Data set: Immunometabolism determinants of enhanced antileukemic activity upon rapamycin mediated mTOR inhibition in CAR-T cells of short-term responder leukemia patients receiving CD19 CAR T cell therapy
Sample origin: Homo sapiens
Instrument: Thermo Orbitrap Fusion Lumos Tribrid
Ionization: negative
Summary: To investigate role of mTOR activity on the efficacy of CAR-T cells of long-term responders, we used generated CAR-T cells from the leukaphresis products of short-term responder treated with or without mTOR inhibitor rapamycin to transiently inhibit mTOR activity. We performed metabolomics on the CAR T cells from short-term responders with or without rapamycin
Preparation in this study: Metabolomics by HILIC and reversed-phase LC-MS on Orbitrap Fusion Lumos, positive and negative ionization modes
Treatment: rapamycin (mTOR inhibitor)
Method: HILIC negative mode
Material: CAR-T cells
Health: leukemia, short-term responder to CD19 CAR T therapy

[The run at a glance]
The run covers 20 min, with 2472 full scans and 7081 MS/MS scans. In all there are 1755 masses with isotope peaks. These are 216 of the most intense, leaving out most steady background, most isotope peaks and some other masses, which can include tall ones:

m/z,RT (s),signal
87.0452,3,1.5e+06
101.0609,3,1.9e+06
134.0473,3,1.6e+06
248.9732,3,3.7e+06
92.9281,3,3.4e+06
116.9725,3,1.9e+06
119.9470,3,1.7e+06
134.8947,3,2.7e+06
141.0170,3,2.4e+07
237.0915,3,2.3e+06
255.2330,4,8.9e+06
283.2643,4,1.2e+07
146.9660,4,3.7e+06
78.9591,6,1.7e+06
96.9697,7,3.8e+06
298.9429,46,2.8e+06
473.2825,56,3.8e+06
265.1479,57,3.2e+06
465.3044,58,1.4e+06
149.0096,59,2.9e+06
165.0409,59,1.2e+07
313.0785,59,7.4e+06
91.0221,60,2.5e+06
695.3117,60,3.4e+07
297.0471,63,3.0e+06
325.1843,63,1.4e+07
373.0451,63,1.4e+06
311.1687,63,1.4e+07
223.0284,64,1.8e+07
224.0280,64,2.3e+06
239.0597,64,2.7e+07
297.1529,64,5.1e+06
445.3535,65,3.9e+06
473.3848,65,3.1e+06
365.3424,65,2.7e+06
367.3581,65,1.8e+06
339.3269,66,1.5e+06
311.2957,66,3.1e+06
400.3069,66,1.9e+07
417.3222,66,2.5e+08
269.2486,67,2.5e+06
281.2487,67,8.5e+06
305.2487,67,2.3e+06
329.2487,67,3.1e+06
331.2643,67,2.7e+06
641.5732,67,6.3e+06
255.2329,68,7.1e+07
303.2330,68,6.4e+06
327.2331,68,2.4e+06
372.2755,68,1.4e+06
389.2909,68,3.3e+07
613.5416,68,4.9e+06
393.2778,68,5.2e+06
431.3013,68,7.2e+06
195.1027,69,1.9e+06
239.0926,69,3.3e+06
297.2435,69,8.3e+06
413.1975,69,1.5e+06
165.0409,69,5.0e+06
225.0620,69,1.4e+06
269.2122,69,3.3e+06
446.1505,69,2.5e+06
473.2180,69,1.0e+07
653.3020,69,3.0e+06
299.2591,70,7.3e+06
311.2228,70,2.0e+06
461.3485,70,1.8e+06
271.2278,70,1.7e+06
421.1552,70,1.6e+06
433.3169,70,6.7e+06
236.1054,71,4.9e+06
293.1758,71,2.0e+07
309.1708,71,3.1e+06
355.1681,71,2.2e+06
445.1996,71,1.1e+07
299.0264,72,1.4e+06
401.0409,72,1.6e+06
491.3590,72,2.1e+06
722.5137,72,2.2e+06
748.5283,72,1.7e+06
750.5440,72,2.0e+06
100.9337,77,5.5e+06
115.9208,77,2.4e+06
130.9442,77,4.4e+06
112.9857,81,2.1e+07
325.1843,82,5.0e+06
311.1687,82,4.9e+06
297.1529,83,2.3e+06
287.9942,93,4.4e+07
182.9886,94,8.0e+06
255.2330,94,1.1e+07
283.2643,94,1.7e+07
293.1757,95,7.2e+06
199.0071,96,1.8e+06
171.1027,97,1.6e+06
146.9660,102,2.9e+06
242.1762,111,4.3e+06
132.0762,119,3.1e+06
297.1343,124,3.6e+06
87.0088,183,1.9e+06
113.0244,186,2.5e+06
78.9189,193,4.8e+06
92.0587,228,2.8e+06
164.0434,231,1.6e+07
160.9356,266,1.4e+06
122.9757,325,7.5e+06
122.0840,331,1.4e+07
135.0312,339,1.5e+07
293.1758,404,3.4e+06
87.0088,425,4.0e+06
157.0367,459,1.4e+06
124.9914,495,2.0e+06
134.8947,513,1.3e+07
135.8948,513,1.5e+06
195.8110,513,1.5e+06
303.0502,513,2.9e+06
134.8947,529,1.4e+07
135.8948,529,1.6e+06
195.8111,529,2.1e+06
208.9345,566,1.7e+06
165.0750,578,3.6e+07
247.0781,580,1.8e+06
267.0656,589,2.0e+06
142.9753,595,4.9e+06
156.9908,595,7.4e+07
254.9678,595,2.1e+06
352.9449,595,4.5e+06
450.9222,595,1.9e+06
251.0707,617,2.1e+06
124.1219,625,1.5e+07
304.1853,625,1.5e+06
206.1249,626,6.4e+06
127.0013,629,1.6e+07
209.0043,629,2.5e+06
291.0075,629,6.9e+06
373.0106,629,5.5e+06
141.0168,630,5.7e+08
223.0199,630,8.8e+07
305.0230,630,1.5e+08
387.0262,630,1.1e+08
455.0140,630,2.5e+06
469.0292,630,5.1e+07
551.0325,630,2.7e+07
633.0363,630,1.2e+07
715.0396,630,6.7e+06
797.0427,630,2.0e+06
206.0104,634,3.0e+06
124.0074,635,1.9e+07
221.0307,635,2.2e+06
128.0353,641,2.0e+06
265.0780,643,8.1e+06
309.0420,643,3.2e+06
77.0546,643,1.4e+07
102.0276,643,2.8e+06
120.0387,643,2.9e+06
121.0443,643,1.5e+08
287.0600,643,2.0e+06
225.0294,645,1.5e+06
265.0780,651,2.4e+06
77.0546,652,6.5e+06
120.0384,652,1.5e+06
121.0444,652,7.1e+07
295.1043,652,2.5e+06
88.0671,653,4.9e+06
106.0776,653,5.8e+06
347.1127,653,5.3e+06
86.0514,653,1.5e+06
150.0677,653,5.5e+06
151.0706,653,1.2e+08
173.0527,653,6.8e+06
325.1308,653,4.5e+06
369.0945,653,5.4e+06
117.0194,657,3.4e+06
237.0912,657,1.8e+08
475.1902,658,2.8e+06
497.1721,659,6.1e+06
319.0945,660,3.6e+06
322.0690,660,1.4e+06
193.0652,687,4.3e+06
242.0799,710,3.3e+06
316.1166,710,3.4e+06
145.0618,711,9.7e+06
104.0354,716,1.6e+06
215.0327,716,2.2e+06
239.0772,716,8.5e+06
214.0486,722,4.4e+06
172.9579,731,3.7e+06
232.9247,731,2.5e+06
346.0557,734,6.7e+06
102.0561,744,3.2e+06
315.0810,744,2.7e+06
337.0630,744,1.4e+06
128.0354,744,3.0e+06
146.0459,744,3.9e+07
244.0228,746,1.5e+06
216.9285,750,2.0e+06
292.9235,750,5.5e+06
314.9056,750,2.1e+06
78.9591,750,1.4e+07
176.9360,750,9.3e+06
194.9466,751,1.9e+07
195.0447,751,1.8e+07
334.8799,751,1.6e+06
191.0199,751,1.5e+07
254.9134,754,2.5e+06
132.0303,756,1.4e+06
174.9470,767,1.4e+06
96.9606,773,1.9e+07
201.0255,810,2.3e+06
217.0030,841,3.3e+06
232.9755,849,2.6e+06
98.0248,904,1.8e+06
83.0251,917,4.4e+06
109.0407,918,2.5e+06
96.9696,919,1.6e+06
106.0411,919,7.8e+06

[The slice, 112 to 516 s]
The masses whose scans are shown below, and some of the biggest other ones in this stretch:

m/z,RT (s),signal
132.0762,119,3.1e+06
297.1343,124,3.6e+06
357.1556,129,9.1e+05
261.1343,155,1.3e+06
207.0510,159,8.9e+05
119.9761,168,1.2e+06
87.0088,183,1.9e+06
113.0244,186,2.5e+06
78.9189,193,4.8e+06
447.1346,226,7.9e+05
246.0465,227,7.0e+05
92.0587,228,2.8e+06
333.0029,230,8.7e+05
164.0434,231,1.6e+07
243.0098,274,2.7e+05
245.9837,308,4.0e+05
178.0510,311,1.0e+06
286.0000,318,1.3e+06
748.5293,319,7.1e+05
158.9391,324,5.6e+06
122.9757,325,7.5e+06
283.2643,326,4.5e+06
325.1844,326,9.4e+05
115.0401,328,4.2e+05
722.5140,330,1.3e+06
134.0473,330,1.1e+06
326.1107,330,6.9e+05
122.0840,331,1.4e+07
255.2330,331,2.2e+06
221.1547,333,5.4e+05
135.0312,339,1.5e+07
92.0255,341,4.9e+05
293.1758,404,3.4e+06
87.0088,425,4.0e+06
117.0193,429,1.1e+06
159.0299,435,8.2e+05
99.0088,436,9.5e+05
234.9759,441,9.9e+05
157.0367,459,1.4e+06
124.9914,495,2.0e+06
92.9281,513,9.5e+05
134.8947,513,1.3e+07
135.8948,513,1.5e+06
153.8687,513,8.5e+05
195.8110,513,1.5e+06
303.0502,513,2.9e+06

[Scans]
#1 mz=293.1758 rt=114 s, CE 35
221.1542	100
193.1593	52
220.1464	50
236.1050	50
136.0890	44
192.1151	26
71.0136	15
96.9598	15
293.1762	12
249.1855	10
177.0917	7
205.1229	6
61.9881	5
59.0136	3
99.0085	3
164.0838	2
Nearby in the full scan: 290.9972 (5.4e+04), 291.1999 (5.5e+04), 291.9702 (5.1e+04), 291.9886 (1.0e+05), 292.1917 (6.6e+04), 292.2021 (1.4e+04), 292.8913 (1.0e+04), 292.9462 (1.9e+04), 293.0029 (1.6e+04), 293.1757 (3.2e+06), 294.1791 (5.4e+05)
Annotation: Level 4: C17H25O4-.
Peak formulas, by exact mass:
  m/z 71.0136 C3H3O2-
  m/z 136.0890 C9H12O-•
  m/z 177.0917 C11H13O2- (loss of C6H12O2)
  m/z 192.1151 C12H16O2-•
  m/z 193.1593 C13H21O- (loss of C4H4O3)
  m/z 205.1229 C13H17O2- (loss of C4H8O2)
  m/z 220.1464 C14H20O2-•
  m/z 221.1542 C14H21O2- (loss of C3H4O2)
  m/z 236.1050 C13H16O4-•
  m/z 249.1855 C16H25O2- (loss of CO2)
  m/z 293.1762 C17H25O4- (precursor)

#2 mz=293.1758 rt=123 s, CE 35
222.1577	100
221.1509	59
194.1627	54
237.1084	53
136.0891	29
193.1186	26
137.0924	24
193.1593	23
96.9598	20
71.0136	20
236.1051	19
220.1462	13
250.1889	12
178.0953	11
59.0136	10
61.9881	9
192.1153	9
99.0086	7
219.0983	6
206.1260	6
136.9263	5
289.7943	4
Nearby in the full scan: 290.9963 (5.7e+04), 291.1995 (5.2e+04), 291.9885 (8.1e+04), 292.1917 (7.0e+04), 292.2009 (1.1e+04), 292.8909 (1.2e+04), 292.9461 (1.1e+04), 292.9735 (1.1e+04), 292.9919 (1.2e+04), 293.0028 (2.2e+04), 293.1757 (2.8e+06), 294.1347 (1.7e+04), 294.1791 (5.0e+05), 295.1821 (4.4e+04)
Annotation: Best ion formula, uncertain: C17H25O4-. Much of the strong signal is not assigned to this ion.

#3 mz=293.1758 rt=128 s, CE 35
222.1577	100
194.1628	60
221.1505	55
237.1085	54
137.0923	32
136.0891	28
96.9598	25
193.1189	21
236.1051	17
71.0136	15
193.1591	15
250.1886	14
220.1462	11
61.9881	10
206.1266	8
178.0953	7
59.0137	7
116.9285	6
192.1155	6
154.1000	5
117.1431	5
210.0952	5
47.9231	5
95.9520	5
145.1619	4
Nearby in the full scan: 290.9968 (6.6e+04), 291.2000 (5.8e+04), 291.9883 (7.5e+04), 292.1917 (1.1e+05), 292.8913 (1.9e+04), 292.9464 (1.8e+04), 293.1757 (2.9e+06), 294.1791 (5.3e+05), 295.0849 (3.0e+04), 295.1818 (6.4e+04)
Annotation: Best ion formula, uncertain: C17H25O4-. Much of the strong signal is not assigned to this ion.

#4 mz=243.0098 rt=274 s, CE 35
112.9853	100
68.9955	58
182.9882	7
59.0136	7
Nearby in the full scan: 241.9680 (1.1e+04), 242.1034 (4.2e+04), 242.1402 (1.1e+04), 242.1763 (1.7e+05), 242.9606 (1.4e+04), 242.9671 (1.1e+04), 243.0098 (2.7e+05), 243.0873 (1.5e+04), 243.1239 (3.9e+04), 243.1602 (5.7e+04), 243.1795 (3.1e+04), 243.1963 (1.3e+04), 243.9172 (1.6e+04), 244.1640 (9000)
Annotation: Best ion formula, uncertain: C5H5F6O4-. (p = 0.66).
Candidates for C3H2F6O2 [M+CH3COO]-, with the chance of each:
  1,1,1,3,3,3-hexafluoropropane-2,2-diol, OC(O)(C(F)(F)F)C(F)(F)F: 55%
  other: 45%
Peak formulas, by exact mass:
  m/z 59.0136 C2H3O2- (loss of C3H2F6O2)
  m/z 68.9955 CF3- (loss of C4H5F3O4)
  m/z 112.9853 C2F3O2- (loss of C3H5F3O2)
  m/z 182.9882 C3HF6O2- (loss of C2H4O2)

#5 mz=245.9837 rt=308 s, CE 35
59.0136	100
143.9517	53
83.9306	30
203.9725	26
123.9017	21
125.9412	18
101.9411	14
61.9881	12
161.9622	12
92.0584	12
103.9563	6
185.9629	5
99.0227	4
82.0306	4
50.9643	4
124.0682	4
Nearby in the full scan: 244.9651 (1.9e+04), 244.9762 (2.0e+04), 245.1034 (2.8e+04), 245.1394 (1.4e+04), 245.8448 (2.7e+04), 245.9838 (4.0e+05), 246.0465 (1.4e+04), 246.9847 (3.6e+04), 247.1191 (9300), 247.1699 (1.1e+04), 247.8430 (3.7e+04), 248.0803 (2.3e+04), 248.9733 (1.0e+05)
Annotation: Likely inorganic or metal-containing ion. (p = 0.80)

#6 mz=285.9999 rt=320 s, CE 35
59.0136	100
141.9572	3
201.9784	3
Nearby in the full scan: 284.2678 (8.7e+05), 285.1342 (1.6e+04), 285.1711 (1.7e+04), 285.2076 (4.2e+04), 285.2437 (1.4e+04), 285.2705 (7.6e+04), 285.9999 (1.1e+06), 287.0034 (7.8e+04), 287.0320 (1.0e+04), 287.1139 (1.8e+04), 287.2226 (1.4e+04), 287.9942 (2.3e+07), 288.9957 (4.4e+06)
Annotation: Candidate ion formulas, none certain: C5H10N3O7P2- 0.21. Low-mass fragments fit 59.0136 C2H3O2-.

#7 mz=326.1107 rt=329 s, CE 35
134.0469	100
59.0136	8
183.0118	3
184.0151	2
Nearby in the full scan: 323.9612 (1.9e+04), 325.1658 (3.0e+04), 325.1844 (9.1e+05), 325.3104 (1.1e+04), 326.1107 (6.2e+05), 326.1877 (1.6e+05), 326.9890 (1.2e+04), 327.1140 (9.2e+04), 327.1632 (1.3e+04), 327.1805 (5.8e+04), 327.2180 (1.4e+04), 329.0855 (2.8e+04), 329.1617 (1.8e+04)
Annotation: [M+CH3COO]- of C10H13N5O4, probably Adenosine, Nc1ncnc2c1ncn2C1OC(CO)C(O)C1O. (p = 0.72). Class: Purine nucleosides.
Candidates for C10H13N5O4 [M+CH3COO]-, with the chance of each:
  Adenosine, Nc1ncnc2c1ncn2C1OC(CO)C(O)C1O: 72%
  other: 28%
Peak formulas, by exact mass:
  m/z 59.0136 C2H3O2-
  m/z 134.0469 C5H4N5- deprotonated adenine

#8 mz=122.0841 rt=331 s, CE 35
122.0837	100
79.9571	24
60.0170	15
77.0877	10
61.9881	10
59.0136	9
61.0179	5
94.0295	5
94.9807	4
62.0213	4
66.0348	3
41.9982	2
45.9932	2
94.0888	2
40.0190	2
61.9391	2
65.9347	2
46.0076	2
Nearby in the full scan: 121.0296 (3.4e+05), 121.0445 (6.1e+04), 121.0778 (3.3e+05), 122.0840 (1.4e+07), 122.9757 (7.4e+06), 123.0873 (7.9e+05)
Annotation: Low-mass fragments fit 66.0348 C4H4N-.

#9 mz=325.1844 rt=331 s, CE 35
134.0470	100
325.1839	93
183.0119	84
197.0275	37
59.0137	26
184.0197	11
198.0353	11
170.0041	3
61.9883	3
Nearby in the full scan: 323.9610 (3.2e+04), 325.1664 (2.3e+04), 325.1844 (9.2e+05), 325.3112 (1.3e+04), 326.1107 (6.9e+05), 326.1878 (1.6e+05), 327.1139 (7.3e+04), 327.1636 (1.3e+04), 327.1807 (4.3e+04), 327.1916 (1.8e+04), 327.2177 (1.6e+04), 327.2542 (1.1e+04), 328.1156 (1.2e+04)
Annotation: Likely formula C18H30O3S ([M-H]-, ion C18H29O3S-). (p = 0.99). Class: Benzene and substituted derivatives.
Candidates for C18H30O3S [M-H]-, with the chance of each:
  3-dodecan-3-ylbenzenesulfonic acid, CCCCCCCCCC(CC)c1cccc(S(=O)(=O)O)c1: 16%
  4-dodecan-3-ylbenzenesulfonic acid, CCCCCCCCCC(CC)c1ccc(S(=O)(=O)O)cc1: 12%
  CCCCCCCCCCC(C)c1cccc(S(=O)(=O)O)c1 (in silico): 7%
  4-dodecan-2-ylbenzenesulfonic acid, CCCCCCCCCCC(C)c1ccc(S(=O)(=O)O)cc1: 4%
  other: 61%
Peak formulas, by exact mass:
  m/z 59.0137 C2H3O2-
  m/z 183.0119 C8H7O3S- (loss of C10H22)
  m/z 184.0197 C8H8O3S-•
  m/z 197.0275 C9H9O3S- (loss of C9H20)
  m/z 198.0353 C9H10O3S-•
  m/z 325.1839 C18H29O3S- (precursor)

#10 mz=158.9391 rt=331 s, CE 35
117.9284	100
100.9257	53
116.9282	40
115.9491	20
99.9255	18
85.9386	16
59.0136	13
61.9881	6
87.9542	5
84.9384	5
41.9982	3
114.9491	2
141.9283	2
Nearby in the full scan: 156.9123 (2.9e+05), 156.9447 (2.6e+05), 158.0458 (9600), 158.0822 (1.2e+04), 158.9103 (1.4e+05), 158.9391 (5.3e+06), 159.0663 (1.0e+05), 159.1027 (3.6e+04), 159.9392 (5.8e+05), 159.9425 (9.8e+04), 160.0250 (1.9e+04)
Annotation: Likely inorganic or metal-containing ion. (p = 0.80)

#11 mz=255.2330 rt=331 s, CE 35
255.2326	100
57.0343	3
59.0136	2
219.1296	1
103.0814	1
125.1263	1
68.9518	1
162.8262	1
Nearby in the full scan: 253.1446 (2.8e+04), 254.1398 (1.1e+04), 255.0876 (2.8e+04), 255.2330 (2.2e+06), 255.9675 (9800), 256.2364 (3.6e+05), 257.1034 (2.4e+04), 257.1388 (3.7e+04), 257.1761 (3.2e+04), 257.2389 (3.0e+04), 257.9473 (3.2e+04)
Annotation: Best ion formula, uncertain: C16H31O2-. Possibly formed in the source.

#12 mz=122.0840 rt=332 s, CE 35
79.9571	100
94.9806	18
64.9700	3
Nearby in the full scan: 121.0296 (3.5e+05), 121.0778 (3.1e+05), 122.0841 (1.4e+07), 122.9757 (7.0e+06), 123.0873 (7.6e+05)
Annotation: Likely inorganic or metal-containing ion. (p = 0.80)

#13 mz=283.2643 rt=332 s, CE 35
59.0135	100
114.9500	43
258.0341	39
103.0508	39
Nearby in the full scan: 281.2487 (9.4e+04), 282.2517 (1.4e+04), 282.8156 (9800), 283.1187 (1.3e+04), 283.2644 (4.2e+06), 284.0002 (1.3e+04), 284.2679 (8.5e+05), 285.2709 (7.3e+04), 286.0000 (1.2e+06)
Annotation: Likely formula C18H36O2 ([M-H]-, ion C18H35O2-). Much of the strong signal is not assigned to this ion.

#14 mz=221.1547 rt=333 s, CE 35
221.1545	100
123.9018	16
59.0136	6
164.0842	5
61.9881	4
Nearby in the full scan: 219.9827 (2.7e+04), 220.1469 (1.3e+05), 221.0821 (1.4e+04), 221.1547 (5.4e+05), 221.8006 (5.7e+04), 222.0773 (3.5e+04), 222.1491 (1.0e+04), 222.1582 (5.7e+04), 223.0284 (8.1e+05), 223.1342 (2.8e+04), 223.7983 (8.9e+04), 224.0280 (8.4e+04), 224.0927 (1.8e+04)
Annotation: Ion formula C14H21O2-; adduct and structure open.

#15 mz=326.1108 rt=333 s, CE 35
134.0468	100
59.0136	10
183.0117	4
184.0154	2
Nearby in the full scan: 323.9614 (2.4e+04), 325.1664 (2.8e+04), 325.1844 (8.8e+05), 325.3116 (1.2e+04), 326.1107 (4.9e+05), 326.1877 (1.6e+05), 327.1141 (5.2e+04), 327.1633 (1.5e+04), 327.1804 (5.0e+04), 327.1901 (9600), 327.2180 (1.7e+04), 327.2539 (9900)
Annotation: Tentatively Adenosine, Nc1ncnc2c1ncn2C1OC(CO)C(O)C1O or a related isomer (C10H13N5O4, [M+CH3COO]-). (p = 0.61).
Candidates for C10H13N5O4 [M+CH3COO]-, with the chance of each:
  Adenosine, Nc1ncnc2c1ncn2C1OC(CO)C(O)C1O: 18%
  other: 82%
Peak formulas, by exact mass:
  m/z 59.0136 C2H3O2-
  m/z 134.0468 C5H4N5- (loss of C7H12O6)

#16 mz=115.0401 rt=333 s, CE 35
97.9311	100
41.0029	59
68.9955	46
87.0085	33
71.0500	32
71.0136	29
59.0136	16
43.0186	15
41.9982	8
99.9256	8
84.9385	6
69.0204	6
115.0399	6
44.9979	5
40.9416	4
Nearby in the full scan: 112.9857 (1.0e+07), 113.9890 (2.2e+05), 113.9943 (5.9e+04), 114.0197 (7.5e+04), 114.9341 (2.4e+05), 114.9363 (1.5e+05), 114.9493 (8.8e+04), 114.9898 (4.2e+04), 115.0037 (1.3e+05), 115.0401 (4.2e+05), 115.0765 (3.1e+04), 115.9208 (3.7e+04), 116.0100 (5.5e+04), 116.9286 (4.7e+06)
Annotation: Ion formula C5H7O3-; adduct and structure open. (p = 0.98) The spectrum may be mixed.
Peak formulas, by exact mass:
  m/z 41.0029 C2HO- (loss of C3H6O2)
  m/z 43.0186 C2H3O- (loss of C3H4O2)
  m/z 44.9979 CHO2- (loss of C4H6O)
  m/z 59.0136 C2H3O2- (loss of C3H4O)
  m/z 71.0136 C3H3O2- (loss of C2H4O)
  m/z 71.0500 C4H7O- (loss of CO2)
  m/z 87.0085 C3H3O3- (loss of C2H4)
  m/z 115.0399 C5H7O3- (precursor)

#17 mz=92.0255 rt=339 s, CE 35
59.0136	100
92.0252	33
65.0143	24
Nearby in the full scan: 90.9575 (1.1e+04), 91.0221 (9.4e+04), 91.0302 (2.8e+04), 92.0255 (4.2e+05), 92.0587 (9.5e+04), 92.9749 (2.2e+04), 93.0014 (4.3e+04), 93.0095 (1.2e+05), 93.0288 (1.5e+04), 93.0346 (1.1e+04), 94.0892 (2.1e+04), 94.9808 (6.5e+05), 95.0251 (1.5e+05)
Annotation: Likely formula C4H3N3 ([M-H]-, ion C4H2N3-). Much of the strong signal is not assigned to this ion.

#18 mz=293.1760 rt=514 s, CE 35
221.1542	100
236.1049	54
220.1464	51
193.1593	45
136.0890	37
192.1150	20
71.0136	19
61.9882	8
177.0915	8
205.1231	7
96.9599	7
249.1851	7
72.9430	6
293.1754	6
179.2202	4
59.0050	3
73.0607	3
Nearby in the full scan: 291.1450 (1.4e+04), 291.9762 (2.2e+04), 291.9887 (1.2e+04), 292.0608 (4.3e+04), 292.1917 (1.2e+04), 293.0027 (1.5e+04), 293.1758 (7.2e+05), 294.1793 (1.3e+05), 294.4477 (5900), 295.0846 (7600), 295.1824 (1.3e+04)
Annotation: Precursor ion composition C17H25O4-; no structure assigned.
Peak formulas, by exact mass:
  m/z 71.0136 C3H3O2-
  m/z 136.0890 C9H12O-•
  m/z 177.0915 C11H13O2- (loss of C6H12O2)
  m/z 192.1150 C12H16O2-•
  m/z 193.1593 C13H21O- (loss of C4H4O3)
  m/z 205.1231 C13H17O2- (loss of C4H8O2)
  m/z 220.1464 C14H20O2-•
  m/z 221.1542 C14H21O2- (loss of C3H4O2)
  m/z 236.1049 C13H16O4-•
  m/z 249.1851 C16H25O2- (loss of CO2)
  m/z 293.1754 C17H25O4- (precursor)

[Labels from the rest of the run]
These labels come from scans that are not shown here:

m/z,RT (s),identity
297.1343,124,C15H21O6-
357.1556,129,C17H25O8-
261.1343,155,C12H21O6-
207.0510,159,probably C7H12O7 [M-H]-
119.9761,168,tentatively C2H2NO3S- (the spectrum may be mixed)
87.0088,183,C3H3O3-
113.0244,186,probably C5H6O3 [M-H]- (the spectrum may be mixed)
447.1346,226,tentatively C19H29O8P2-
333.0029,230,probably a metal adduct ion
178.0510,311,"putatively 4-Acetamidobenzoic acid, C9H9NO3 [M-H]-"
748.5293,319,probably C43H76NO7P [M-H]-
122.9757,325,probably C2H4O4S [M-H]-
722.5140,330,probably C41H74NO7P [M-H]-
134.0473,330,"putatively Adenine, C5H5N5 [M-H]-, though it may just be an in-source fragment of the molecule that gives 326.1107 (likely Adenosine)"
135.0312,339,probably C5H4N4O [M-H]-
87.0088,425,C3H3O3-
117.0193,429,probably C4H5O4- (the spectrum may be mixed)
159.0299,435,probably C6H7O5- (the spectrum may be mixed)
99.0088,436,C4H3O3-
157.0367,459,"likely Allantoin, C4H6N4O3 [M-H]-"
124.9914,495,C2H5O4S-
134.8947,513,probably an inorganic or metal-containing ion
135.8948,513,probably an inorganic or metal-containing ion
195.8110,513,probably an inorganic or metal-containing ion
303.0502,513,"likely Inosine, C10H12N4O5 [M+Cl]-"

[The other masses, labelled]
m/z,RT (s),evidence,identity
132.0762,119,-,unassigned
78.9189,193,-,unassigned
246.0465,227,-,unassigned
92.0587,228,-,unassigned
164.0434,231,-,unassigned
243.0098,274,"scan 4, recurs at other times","tentatively C5H5F6O4- (perhaps background, or a peak's tail)"
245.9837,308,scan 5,probably an inorganic or metal-containing ion
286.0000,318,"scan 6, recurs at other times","unassigned (perhaps background, or a peak's tail)"
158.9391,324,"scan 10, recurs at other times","probably an inorganic or metal-containing ion (perhaps background, or a peak's tail)"
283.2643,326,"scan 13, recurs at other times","probably C18H36O2 [M-H]- (the spectrum may be mixed) (perhaps background, or a peak's tail)"
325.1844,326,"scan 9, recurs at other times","probably C18H30O3S [M-H]- (perhaps background, or a peak's tail)"
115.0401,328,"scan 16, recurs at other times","C5H7O3- (the spectrum may be mixed) (perhaps background, or a peak's tail)"
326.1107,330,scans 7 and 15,"likely Adenosine, C10H13N5O4 [M+CH3COO]-"
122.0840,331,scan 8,unassigned
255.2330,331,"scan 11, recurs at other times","tentatively C16H31O2- (perhaps background, or a peak's tail)"
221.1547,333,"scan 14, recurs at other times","probably C14H21O2- (perhaps background, or a peak's tail)"
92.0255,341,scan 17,probably C4H3N3 [M-H]- (the spectrum may be mixed)
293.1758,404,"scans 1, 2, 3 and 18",C17H25O4-
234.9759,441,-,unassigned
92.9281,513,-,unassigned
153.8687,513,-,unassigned